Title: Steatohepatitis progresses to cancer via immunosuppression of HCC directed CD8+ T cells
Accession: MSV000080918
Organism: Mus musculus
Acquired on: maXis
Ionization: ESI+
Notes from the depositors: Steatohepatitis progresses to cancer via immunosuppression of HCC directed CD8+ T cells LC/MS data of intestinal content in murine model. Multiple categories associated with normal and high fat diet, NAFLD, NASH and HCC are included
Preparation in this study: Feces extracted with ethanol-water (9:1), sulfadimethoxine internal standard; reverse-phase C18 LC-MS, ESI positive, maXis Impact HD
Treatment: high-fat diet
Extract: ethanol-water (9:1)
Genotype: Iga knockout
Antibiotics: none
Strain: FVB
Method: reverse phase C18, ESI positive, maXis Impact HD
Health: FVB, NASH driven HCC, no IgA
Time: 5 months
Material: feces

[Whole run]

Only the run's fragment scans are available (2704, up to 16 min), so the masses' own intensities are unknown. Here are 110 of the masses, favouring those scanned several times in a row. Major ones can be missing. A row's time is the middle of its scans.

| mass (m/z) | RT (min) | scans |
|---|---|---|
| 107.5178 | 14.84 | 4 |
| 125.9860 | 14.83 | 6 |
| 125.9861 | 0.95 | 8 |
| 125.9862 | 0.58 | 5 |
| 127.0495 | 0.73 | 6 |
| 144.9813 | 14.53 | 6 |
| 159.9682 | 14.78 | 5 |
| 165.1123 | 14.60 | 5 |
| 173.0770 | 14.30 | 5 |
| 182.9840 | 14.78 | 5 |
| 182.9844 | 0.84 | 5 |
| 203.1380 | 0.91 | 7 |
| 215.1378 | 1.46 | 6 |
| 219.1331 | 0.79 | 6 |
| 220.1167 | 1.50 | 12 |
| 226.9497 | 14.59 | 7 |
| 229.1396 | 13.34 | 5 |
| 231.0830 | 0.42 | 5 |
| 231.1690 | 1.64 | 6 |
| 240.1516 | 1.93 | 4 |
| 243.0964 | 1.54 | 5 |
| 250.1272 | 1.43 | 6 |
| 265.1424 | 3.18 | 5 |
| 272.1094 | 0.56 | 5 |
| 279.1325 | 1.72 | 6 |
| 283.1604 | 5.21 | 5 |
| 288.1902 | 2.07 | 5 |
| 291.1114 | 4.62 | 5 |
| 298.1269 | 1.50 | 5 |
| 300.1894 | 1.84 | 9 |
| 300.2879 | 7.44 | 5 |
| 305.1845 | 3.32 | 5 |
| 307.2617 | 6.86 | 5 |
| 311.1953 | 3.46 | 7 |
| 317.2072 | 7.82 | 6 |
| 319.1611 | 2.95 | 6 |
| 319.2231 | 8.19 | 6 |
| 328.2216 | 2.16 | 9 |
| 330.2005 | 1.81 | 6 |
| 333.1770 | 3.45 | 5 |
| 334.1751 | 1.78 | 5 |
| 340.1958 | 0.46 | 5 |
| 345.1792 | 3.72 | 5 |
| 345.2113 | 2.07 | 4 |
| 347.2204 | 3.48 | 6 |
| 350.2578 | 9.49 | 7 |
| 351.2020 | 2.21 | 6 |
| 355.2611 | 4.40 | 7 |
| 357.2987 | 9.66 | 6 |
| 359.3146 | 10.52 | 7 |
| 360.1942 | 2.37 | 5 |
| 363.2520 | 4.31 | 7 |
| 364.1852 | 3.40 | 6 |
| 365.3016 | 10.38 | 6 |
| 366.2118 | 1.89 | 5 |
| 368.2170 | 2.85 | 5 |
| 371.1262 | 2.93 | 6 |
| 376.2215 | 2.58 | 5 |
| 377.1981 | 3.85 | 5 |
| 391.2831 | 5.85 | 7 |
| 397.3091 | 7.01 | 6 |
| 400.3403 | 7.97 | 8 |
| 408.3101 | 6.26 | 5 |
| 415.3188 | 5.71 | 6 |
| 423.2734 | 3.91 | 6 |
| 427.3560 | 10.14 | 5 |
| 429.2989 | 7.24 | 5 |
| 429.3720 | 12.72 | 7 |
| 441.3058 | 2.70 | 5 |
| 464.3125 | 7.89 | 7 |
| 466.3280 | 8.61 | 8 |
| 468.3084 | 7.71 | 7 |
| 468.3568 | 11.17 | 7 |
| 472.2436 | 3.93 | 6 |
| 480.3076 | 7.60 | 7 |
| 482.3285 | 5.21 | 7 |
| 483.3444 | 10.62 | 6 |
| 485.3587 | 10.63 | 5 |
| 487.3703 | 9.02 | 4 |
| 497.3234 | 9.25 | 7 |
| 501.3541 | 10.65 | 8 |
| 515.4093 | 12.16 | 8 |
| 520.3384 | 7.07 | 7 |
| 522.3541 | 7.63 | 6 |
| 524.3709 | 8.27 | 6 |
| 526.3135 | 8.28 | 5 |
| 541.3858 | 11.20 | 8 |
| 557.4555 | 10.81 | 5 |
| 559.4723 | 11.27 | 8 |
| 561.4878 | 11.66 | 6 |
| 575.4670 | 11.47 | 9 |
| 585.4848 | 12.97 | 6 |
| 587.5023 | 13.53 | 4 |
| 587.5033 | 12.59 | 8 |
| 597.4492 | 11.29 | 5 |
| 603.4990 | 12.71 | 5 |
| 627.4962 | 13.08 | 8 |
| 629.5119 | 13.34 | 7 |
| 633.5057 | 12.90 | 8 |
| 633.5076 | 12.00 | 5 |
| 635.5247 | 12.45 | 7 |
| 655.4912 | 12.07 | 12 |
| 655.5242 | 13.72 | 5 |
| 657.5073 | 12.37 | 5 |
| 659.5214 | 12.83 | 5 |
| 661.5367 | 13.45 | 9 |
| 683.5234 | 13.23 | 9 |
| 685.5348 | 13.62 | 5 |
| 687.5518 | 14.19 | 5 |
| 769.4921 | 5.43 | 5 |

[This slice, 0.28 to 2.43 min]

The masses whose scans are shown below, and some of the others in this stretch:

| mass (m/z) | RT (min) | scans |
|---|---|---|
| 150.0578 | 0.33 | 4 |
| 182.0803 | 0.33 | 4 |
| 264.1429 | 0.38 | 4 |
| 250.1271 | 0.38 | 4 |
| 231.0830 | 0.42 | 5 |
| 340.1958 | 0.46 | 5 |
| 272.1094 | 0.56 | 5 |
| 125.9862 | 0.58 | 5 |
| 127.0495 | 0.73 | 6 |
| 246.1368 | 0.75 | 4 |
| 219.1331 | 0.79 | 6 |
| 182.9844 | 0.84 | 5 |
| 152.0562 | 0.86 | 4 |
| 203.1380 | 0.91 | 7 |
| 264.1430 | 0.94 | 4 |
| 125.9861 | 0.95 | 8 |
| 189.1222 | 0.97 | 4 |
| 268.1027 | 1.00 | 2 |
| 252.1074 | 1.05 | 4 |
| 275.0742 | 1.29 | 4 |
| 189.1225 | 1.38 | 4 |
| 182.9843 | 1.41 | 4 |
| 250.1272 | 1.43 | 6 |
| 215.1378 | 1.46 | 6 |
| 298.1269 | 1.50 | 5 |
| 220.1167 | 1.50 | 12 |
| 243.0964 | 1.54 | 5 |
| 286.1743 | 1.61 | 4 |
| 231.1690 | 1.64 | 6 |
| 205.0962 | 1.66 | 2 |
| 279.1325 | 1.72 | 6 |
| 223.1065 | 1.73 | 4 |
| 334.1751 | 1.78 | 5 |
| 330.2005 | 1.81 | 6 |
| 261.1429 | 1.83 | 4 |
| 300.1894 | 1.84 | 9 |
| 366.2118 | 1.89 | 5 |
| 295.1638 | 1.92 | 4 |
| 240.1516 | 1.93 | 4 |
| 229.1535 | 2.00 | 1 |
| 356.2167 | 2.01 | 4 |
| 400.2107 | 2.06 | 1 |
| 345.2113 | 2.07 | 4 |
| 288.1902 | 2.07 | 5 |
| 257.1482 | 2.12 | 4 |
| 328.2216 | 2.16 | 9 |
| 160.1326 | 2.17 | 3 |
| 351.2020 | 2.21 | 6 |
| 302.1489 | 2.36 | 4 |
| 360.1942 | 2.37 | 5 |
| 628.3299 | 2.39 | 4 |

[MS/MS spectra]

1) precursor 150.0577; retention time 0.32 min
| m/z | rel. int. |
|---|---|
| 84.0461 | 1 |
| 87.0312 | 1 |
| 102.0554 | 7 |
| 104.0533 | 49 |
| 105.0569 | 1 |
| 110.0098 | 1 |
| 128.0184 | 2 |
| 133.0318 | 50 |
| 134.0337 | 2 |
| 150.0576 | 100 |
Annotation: Methionine, CSCCC(N)C(=O)O; C5H11NO2S, [M+H]+. No standard was run. Confidence 0.91. Likely class: Carboxylic acids and derivatives.
Peaks:
- 150.0576 C5H12NO2S+ precursor
- 133.0318 C5H9O2S+
- 104.0533 C4H10NS+
- 102.0554 C4H8NO2+
Possible structures for C5H11NO2S [M+H]+ (probability):
- 0.91 Methionine, CSCCC(N)C(=O)O
- 0.09 not listed

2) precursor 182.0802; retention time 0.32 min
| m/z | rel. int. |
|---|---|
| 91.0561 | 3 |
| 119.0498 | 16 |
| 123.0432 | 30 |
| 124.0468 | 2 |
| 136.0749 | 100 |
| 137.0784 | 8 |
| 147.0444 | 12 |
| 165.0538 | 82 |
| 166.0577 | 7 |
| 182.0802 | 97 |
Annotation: Neutral formula C9H11NO3 ([M+H]+); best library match Tyrosine, SMILES NC(Cc1ccc(O)cc1)C(=O)O.
Peaks:
- 182.0802 C9H12NO3+ precursor
- 165.0538 C9H9O3+
- 147.0444 C9H7O2+
- 136.0749 C8H10NO+
- 123.0432 C7H7O2+
- 119.0498 C8H7O+

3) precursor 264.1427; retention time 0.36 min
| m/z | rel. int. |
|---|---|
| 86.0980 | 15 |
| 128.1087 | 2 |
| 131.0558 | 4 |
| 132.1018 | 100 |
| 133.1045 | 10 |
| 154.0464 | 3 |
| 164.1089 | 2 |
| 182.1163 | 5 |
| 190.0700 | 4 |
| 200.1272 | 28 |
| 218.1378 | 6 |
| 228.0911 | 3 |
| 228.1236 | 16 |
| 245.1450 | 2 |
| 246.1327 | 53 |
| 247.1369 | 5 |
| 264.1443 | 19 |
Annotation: Likely formula C11H21NO6 ([M+H]+, ion C11H22NO6+). Confidence 0.92. Likely class: Carboxylic acids and derivatives.
Peaks:
- 264.1443 C11H22NO6+ precursor
- 246.1327 C11H20NO5+
- 228.1236 C11H18NO4+
- 218.1378 C10H20NO4+
- 200.1272 C10H18NO3+
- 190.0700 C7H12NO5+
- 182.1163 C10H16NO2+
- 132.1018 C6H14NO2+
Possible structures for C11H21NO6 [M+H]+ (probability):
- 0.19 CC(C)CC(NCC(=O)C(O)C(O)CO)C(=O)O
- 0.11 CC(C)CC(NCC1(O)OCC(O)C1O)C(=O)O (in silico)
- 0.04 CCC(C)C(NCC(=O)C(O)C(O)CO)C(=O)O
- 0.66 not listed

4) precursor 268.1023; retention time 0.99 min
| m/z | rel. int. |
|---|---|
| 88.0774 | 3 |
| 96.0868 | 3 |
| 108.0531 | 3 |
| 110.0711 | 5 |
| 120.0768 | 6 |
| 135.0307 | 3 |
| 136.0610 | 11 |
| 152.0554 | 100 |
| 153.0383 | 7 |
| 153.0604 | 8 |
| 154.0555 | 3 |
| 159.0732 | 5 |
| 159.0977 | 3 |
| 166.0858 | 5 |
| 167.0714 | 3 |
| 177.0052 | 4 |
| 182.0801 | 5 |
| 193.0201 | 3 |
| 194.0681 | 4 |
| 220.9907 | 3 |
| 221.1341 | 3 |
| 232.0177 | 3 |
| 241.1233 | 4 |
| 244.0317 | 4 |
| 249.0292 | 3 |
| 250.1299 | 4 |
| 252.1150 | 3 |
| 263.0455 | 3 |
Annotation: Likely formula C10H13N5O4 ([M+H]+, ion C10H14N5O4+). Confidence 1.00.
Peaks:
- 152.0554 C5H6N5O+
- 136.0610 C5H6N5+
- 120.0768 C3H10N3O2+
- 110.0711 C5H8N3+
Possible structures for C10H13N5O4 [M+H]+ (probability):
- 0.16 2'-Deoxyguanosine, N=c1nc(O)c2ncn(C3CC(O)C(CO)O3)c2[nH]1
- 0.12 Nc1nc(=O)c2ncn(C3OC(CO)CC3O)c2[nH]1
- 0.05 Nc1nc2c(ncn2CC2OCC(CO)O2)c(=O)[nH]1
- 0.03 2-amino-9-(4,5-dihydroxyoxan-2-yl)-1H-purin-6-one, Nc1nc2c(ncn2C2CC(O)C(O)CO2)c(=O)[nH]1
- 0.64 not listed

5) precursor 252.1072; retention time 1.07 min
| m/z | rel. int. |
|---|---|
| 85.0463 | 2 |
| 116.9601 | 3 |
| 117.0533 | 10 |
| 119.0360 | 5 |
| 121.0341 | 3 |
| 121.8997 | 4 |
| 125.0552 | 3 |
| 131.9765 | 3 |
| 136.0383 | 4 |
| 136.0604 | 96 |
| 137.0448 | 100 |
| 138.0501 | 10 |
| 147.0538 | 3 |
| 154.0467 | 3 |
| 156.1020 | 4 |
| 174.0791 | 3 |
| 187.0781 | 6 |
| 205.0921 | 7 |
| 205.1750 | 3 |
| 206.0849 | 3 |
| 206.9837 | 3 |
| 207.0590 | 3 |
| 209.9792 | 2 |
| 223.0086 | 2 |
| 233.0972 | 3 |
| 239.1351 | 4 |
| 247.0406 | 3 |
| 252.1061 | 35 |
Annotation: Likely formula C10H13N5O3 ([M+H]+, ion C10H14N5O3+). Confidence 0.96.
Peaks:
- 252.1061 C10H14N5O3+ precursor
- 137.0448 C5H5N4O+
- 136.0604 C5H6N5+

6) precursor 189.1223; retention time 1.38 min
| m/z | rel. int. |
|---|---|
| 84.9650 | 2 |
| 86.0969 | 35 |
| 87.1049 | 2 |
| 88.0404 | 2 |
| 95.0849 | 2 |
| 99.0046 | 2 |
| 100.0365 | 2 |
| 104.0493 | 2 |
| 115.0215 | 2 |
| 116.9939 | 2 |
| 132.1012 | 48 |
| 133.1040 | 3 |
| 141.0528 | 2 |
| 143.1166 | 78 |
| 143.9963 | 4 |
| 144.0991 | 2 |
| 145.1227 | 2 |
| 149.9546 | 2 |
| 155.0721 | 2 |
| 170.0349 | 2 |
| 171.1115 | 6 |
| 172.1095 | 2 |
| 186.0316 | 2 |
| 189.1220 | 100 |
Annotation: Likely formula C8H16N2O3 ([M+H]+, ion C8H17N2O3+). Confidence 0.92. Likely class: Carboxylic acids and derivatives.
Peaks:
- 189.1220 C8H17N2O3+ precursor
- 171.1115 C8H15N2O2+
- 143.1166 C7H15N2O+
- 132.1012 C6H14NO2+
- 86.0969 C5H12N+
Possible structures for C8H16N2O3 [M+H]+ (probability):
- 0.15 Gly-Ile, CCC(C)C(NC(=O)CN)C(=O)O
- 0.12 Gly-Leu, CC(C)CC(NC(=O)CN)C(=O)O
- 0.73 not listed

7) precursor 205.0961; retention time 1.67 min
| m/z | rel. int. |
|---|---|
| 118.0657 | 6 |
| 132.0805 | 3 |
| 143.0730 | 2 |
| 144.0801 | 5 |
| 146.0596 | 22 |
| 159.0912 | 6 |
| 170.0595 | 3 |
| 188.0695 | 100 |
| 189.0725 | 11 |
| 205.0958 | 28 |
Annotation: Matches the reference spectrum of Tryptophan. Formula C11H12N2O2, ion [M+H]+, structure NC(Cc1c[nH]c2ccccc12)C(=O)O. The isomer O=C(O)CNCc1c[nH]c2ccccc12 fits about as well. (Organoheterocyclic compounds > Indoles and derivatives).
Peaks:
- 205.0958 C11H13N2O2+ precursor
- 188.0695 C11H10NO2+
- 170.0595 C11H8NO+
- 159.0912 C10H11N2+
- 146.0596 C9H8NO+
- 144.0801 C10H10N+
- 132.0805 C9H10N+
- 118.0657 C8H8N+

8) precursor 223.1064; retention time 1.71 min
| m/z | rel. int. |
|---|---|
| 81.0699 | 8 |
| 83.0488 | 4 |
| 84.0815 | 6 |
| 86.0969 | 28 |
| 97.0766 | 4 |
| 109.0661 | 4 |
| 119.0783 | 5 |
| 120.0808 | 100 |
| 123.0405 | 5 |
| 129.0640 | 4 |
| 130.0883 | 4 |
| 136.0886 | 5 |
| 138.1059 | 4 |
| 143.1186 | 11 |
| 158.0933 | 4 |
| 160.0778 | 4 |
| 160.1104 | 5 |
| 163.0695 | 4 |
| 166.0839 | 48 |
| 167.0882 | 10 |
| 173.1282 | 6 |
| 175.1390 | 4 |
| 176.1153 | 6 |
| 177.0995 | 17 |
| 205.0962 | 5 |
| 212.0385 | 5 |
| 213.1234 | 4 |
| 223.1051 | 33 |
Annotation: [M+H]+ of C11H14N2O3: Glycyl-phenylalanine, NCC(=O)NC(Cc1ccccc1)C(=O)O, or an isomer much like it. Confidence 0.91. Likely class: Carboxylic acids and derivatives.
Peaks:
- 223.1051 C11H15N2O3+ precursor
- 205.0962 C11H13N2O2+
- 120.0808 C8H10N+
- 97.0766 C5H9N2+
- 86.0969 C5H12N+
- 84.0815 C5H10N+
- 83.0488 C5H7O+
- 81.0699 C6H9+

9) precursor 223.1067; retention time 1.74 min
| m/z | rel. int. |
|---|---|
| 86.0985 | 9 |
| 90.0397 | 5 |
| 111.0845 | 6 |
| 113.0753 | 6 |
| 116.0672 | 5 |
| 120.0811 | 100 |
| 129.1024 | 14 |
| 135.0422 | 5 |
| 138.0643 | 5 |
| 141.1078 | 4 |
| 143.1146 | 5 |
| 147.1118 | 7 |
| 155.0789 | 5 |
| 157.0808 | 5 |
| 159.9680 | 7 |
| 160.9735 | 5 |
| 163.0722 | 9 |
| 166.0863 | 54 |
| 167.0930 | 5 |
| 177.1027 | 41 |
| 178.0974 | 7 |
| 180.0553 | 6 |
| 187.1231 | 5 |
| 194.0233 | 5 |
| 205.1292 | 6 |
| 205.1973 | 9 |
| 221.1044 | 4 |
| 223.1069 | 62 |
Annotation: [M+H]+ of C11H14N2O3: Glycyl-phenylalanine, NCC(=O)NC(Cc1ccccc1)C(=O)O, or an isomer much like it. Confidence 0.90. Likely class: Carboxylic acids and derivatives.
Peaks:
- 223.1069 C11H15N2O3+ precursor
- 177.1027 C10H13N2O+
- 166.0863 C9H12NO2+
- 120.0811 C8H10N+

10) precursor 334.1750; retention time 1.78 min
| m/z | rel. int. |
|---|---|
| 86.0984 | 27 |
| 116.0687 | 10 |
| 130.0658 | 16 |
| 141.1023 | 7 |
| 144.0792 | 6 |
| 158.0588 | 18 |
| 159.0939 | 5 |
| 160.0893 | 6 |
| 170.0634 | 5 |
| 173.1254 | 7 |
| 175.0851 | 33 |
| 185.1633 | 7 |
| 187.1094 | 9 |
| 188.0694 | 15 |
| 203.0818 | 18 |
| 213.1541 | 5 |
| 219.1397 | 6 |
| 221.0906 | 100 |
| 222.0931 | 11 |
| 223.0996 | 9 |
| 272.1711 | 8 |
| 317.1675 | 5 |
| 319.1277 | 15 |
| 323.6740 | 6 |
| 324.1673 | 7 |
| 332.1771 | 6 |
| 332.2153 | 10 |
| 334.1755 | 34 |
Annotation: Likely formula C17H23N3O4 ([M+H]+, ion C17H24N3O4+). Confidence 0.93. Likely class: Carboxylic acids and derivatives.
Peaks:
- 334.1755 C17H24N3O4+ precursor
- 221.0906 C11H13N2O3+
- 203.0818 C11H11N2O2+
- 188.0694 C11H10NO2+
- 175.0851 C10H11N2O+
- 158.0588 C10H8NO+
- 144.0792 C10H10N+
- 141.1023 C7H13N2O+
- 130.0658 C9H8N+

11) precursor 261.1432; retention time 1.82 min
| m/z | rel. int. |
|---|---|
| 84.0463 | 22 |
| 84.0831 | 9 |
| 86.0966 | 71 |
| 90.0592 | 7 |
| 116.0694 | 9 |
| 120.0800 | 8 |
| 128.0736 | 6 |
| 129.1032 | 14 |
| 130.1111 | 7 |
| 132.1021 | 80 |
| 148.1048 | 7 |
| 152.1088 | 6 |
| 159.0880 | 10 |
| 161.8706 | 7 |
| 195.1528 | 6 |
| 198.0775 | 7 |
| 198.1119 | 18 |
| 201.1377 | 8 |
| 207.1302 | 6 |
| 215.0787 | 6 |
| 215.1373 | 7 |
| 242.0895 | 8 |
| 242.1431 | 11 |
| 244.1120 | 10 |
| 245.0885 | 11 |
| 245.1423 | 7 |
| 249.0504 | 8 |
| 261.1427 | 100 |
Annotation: Likely formula C11H20N2O5 ([M+H]+, ion C11H21N2O5+). Confidence 0.98. Likely class: Carboxylic acids and derivatives.
Peaks:
- 261.1427 C11H21N2O5+ precursor
- 215.1373 C10H19N2O3+
- 198.1119 C10H16NO3+
- 132.1021 C6H14NO2+
- 120.0800 C8H10N+
- 116.0694 C5H10NO2+
- 86.0966 C5H12N+
Possible structures for C11H20N2O5 [M+H]+ (probability):
- 0.40 gamma-Glutamylleucine, CC(C)CC(NC(=O)CCC(N)C(=O)O)C(=O)O
- 0.28 gamma-Glu-Ile, CCC(C)C(NC(=O)CCC(N)C(=O)O)C(=O)O
- 0.03 Glu-Leu, CC(C)CC(NC(=O)C(N)CCC(=O)O)C(=O)O
- 0.03 2-[[(4S)-4-amino-4-carboxybutanoyl]amino]hexanoic acid, CCCCC(NC(=O)CCC(N)C(=O)O)C(=O)O
- 0.26 not listed

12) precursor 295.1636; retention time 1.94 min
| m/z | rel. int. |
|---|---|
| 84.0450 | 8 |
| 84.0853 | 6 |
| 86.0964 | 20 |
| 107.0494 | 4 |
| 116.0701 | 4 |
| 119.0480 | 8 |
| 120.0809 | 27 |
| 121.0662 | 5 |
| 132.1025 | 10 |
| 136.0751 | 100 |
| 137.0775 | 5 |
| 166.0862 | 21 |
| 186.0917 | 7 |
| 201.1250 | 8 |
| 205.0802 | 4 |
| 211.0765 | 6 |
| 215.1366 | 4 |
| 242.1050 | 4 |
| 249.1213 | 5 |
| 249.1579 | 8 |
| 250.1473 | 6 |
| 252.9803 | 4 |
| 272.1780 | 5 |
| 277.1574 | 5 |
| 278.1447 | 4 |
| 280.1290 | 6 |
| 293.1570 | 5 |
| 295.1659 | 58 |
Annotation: Formula C15H22N2O4, ion [M+H]+. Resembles H-Tyr-Leu-OH (CC(C)CC(NC(=O)C(N)Cc1ccc(O)cc1)C(=O)O) but not peak for peak; possibly an isomer.
Peaks:
- 295.1659 C15H23N2O4+ precursor
- 249.1579 C14H21N2O2+
- 166.0862 C9H12NO2+
- 136.0751 C8H10NO+
- 132.1025 C6H14NO2+
- 120.0809 C8H10N+
- 119.0480 C8H7O+
- 86.0964 C5H12N+
- 84.0450 C4H6NO+

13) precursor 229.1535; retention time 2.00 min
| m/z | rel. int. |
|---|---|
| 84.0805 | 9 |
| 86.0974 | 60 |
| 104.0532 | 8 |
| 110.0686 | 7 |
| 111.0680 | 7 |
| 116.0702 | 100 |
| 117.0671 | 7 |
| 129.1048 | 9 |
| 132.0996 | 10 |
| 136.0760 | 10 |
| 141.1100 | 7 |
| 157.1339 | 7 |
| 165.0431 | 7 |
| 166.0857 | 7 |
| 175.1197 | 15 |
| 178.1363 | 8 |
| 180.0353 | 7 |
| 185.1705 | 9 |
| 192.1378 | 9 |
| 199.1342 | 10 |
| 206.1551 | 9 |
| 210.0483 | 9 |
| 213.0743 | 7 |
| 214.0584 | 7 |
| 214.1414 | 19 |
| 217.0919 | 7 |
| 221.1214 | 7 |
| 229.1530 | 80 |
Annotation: Likely formula C11H20N2O3 ([M+H]+, ion C11H21N2O3+). Confidence 0.91. Likely class: Carboxylic acids and derivatives.
Peaks:
- 229.1530 C11H21N2O3+ precursor
- 166.0857 C9H12NO2+
- 157.1339 C8H17N2O+
- 136.0760 C8H10NO+
- 116.0702 C5H10NO2+
- 84.0805 C5H10N+

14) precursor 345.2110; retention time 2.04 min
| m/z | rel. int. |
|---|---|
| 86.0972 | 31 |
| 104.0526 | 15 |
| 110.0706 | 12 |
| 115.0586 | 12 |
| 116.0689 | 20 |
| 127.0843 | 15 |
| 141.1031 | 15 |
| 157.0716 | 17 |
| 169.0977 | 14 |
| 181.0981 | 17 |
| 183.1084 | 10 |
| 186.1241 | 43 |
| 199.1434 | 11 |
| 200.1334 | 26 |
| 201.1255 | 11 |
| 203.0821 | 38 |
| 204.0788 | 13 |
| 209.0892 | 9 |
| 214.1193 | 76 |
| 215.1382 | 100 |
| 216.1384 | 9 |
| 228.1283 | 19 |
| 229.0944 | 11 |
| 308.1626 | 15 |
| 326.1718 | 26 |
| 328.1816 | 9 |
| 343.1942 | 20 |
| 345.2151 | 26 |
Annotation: Likely formula C15H28N4O5 ([M+H]+, ion C15H29N4O5+). Confidence 0.96.
Peaks:
- 345.2151 C15H29N4O5+ precursor
- 229.0944 C10H15NO5+•
- 216.1384 C14H18NO+
- 215.1382 C10H19N2O3+
- 204.0788 C12H12O3+•
- 199.1434 C10H19N2O2+
- 186.1241 C8H16N3O2+
- 183.1084 C4H15N4O4+
- 169.0977 C8H13N2O2+
- 157.0716 C5H9N4O2+
- 110.0706 C5H8N3+
- 86.0972 C5H12N+

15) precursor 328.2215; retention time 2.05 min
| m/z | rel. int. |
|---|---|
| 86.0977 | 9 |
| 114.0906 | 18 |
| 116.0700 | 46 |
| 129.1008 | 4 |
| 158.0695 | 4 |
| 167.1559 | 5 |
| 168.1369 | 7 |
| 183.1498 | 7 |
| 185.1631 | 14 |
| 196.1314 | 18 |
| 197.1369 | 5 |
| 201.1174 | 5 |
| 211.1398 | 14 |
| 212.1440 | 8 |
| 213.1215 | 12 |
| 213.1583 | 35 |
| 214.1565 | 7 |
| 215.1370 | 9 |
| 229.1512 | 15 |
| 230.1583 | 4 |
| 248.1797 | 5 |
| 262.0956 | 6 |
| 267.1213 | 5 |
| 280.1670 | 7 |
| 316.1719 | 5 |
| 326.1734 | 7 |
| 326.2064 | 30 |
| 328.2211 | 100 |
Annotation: Likely formula C16H29N3O4 ([M+H]+, ion C16H30N3O4+). Confidence 0.95.
Peaks:
- 328.2211 C16H30N3O4+ precursor
- 215.1370 C10H19N2O3+
- 213.1583 C11H21N2O2+
- 213.1215 C10H17N2O3+
- 212.1440 C15H18N+
- 196.1314 C11H18NO2+
- 185.1631 C10H21N2O+
- 183.1498 C10H19N2O+
- 168.1369 C10H18NO+
- 129.1008 C6H13N2O+
- 116.0700 C5H10NO2+
- 114.0906 C6H12NO+
Possible structures for C16H29N3O4 [M+H]+ (probability):
- 0.06 Leu-Val-Pro, CC(C)CC(N)C(=O)NC(C(=O)N1CCCC1C(=O)O)C(C)C
- 0.06 Ile-Val-Pro, CCC(C)C(N)C(=O)NC(C(=O)N1CCCC1C(=O)O)C(C)C
- 0.88 not listed

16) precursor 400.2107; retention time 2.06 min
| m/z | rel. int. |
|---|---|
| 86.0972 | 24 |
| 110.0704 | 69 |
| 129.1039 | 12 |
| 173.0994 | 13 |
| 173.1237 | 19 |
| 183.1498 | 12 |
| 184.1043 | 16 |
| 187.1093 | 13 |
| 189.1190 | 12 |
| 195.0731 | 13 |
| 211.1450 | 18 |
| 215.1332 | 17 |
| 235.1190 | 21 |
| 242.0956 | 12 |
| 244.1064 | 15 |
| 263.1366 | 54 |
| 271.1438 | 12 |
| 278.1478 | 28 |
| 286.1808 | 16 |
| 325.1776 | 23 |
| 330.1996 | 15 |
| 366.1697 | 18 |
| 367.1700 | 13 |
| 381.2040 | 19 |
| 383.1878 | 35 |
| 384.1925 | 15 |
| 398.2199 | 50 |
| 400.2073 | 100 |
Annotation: Neutral losses: C2H5NO2 to 325.1776. Low-mass fragments fit 110.0704 C5H8N3+, 86.0972 C5H12N+. Possible markers: 110.0704 (histidine immonium), 86.0972 (leucine or isoleucine immonium).

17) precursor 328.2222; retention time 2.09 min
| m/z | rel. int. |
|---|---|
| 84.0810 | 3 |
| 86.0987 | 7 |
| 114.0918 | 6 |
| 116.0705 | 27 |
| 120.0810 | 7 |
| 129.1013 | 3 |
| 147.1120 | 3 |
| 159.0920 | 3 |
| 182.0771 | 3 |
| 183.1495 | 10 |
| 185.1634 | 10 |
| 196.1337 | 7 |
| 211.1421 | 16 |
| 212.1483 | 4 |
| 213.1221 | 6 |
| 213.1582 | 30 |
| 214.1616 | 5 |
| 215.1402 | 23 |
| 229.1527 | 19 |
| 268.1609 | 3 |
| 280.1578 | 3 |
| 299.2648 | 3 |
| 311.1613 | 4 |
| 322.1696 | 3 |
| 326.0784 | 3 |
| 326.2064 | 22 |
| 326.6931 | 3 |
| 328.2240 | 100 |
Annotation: Likely formula C16H29N3O4 ([M+H]+, ion C16H30N3O4+). Confidence 0.95.
Peaks:
- 328.2240 C16H30N3O4+ precursor
- 229.1527 C11H21N2O3+
- 215.1402 C13H17N3+•
- 213.1582 C11H21N2O2+
- 213.1221 C10H17N2O3+
- 211.1421 C11H19N2O2+
- 196.1337 C11H18NO2+
- 185.1634 C10H21N2O+
- 183.1495 C10H19N2O+
- 159.0920 C10H11N2+
- 147.1120 C6H15N2O2+
- 129.1013 C6H13N2O+
- 120.0810 C8H10N+
- 116.0705 C5H10NO2+
- 114.0918 C6H12NO+
- 84.0810 C5H10N+
Possible structures for C16H29N3O4 [M+H]+ (probability):
- 0.06 Leu-Val-Pro, CC(C)CC(N)C(=O)NC(C(=O)N1CCCC1C(=O)O)C(C)C
- 0.06 Ile-Val-Pro, CCC(C)C(N)C(=O)NC(C(=O)N1CCCC1C(=O)O)C(C)C
- 0.88 not listed

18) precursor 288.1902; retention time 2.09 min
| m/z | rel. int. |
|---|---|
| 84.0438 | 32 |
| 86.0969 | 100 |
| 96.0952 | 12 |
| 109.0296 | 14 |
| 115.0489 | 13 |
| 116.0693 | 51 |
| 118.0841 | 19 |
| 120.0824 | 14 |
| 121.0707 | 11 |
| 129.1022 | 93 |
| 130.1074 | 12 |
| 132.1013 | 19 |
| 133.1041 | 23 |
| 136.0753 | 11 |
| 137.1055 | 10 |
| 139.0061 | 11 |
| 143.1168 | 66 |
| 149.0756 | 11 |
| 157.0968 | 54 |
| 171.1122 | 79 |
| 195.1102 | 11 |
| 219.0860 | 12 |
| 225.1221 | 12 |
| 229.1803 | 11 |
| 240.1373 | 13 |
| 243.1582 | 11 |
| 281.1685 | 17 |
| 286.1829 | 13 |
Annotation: Likely formula C13H25N3O4 ([M+H]+, ion C13H26N3O4+). Confidence 0.91.
Peaks:
- 225.1221 C11H17N2O3+
- 171.1122 C8H15N2O2+
- 157.0968 C7H13N2O2+
- 143.1168 C7H15N2O+
- 136.0753 C8H10NO+
- 132.1013 C6H14NO2+
- 129.1022 C6H13N2O+
- 116.0693 C5H10NO2+
- 115.0489 C4H7N2O2+
- 86.0969 C5H12N+
- 84.0438 C4H6NO+
Possible structures for C13H25N3O4 [M+H]+ (probability):
- 0.16 Gly-Val-Leu, CC(C)CC(NC(=O)C(NC(=O)CN)C(C)C)C(=O)O
- 0.11 Gly-Leu-Val, CC(C)CC(NC(=O)CN)C(=O)NC(C(=O)O)C(C)C
- 0.09 Gly-Val-Ile, CCC(C)C(NC(=O)C(NC(=O)CN)C(C)C)C(=O)O
- 0.07 Gly-Ile-Val, CCC(C)C(NC(=O)CN)C(=O)NC(C(=O)O)C(C)C
- 0.57 not listed

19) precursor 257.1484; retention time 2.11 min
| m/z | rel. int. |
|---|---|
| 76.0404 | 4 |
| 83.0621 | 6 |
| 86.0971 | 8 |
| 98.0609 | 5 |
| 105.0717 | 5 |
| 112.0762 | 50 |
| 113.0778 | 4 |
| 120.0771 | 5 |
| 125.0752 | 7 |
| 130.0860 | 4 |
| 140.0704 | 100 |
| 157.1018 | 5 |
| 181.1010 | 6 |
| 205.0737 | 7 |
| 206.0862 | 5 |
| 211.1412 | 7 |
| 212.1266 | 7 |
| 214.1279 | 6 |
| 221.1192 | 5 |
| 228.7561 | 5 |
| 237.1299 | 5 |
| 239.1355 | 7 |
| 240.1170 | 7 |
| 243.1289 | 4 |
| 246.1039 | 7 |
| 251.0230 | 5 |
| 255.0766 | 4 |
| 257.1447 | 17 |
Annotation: Ion formula C12H21N2O4+; adduct and structure open. Confidence 0.97.
Peaks:
- 212.1266 C11H18NO3+
- 140.0704 C7H10NO2+
- 130.0860 C6H12NO2+
- 112.0762 C6H10NO+
- 86.0971 C5H12N+

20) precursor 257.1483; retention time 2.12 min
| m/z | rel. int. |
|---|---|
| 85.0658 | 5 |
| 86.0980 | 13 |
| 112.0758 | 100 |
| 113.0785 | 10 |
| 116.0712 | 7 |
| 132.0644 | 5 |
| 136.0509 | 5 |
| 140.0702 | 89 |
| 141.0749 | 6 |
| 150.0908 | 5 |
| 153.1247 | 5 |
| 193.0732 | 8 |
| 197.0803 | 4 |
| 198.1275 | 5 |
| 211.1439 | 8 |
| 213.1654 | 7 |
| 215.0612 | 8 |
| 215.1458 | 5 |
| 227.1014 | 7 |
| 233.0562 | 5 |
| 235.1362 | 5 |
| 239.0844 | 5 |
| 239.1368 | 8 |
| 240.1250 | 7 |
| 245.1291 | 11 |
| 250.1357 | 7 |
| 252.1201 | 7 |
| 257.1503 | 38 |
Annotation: Ion formula C12H21N2O4+; adduct and structure open. Confidence 0.96. Likely class: Carboxylic acids and derivatives.
Peaks:
- 257.1503 C12H21N2O4+ precursor
- 239.1368 C12H19N2O3+
- 227.1014 C10H15N2O4+
- 211.1439 C11H19N2O2+
- 197.0803 C10H13O4+
- 150.0908 C9H12NO+
- 140.0702 C7H10NO2+
- 132.0644 C5H10NO3+
- 116.0712 C5H10NO2+
- 112.0758 C6H10NO+

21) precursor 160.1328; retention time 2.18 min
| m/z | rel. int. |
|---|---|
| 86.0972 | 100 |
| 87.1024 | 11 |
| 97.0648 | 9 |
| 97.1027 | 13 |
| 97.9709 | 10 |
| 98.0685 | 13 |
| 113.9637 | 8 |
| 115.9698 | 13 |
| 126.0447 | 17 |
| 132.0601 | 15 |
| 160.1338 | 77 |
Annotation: Ion formula C8H18NO2+; adduct and structure open. Confidence 1.00. Likely class: Carboxylic acids and derivatives.
Peaks:
- 160.1338 C8H18NO2+ precursor
- 97.0648 C6H9O+
- 86.0972 C5H12N+

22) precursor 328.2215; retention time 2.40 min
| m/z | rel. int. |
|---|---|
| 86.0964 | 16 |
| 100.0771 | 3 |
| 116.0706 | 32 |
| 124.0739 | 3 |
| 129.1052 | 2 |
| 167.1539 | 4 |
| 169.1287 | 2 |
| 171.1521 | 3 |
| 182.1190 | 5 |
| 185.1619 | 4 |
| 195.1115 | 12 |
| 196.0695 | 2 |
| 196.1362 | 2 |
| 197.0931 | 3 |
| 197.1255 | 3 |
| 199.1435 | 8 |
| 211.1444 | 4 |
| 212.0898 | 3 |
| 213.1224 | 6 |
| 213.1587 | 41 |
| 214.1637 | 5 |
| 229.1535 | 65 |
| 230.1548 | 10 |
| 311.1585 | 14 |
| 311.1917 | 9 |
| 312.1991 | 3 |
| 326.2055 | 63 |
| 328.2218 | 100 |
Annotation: Likely formula C16H29N3O4 ([M+H]+, ion C16H30N3O4+). Confidence 0.97.
Peaks:
- 328.2218 C16H30N3O4+ precursor
- 229.1535 C11H21N2O3+
- 213.1587 C11H21N2O2+
- 213.1224 C10H17N2O3+
- 212.0898 C10H14NO4+
- 211.1444 C11H19N2O2+
- 199.1435 C10H19N2O2+
- 195.1115 C10H15N2O2+
- 167.1539 C10H19N2+
- 116.0706 C5H10NO2+
- 86.0964 C5H12N+

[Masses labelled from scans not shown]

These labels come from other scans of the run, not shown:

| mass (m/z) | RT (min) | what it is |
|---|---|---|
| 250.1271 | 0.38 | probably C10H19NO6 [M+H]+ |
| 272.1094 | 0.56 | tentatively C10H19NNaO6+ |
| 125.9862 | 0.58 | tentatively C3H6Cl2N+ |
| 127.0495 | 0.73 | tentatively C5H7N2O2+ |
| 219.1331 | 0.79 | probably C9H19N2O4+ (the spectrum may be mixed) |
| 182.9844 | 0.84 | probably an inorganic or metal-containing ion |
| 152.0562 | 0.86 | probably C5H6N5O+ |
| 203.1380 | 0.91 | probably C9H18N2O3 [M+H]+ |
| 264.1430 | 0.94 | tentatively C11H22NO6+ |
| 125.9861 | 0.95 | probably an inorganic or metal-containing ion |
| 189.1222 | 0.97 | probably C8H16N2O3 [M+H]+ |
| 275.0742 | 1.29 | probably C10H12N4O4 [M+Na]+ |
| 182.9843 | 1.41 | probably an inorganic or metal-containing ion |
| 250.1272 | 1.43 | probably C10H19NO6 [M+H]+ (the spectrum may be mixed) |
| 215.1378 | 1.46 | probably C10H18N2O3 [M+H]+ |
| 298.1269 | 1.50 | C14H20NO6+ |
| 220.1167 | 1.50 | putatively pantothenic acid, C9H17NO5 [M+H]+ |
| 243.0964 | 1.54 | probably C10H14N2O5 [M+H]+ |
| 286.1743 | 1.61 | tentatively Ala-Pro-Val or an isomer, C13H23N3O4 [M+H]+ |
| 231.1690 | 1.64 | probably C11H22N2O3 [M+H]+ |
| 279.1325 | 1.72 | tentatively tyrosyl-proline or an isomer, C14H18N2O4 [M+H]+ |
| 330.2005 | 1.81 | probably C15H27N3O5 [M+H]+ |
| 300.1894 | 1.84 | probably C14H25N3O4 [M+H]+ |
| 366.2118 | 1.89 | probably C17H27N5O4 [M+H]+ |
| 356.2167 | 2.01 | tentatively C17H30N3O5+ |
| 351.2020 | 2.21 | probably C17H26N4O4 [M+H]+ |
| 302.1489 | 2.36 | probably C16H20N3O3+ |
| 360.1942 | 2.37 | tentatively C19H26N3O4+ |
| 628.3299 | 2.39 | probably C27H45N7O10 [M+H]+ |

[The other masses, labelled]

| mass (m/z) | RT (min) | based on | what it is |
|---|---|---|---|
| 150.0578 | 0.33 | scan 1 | Methionine, C5H11NO2S [M+H]+ |
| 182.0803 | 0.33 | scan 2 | putatively Tyrosine, C9H11NO3 [M+H]+ |
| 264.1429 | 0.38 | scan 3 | probably C11H21NO6 [M+H]+ |
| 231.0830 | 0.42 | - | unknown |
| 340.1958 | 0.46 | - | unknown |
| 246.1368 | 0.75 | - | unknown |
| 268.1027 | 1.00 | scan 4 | probably C10H13N5O4 [M+H]+ |
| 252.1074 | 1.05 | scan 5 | probably C10H13N5O3 [M+H]+ |
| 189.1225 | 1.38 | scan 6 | probably C8H16N2O3 [M+H]+ |
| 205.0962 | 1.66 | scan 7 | putatively Tryptophan or an isomer, C11H12N2O2 [M+H]+ |
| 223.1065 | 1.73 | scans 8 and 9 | Glycyl-phenylalanine or an isomer, C11H14N2O3 [M+H]+ |
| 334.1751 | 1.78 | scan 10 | probably C17H23N3O4 [M+H]+ |
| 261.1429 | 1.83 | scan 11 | probably C11H20N2O5 [M+H]+ |
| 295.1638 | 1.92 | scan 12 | tentatively H-Tyr-Leu-OH or an isomer, C15H22N2O4 [M+H]+ |
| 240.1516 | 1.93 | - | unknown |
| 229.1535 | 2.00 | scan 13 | probably C11H20N2O3 [M+H]+ |
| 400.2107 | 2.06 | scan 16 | unknown |
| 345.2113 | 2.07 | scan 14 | probably C15H28N4O5 [M+H]+ |
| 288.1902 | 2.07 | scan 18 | probably C13H25N3O4 [M+H]+ |
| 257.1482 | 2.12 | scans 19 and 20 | C12H21N2O4+ |
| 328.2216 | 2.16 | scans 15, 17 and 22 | probably C16H29N3O4 [M+H]+ |
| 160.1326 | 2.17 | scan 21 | C8H18NO2+ |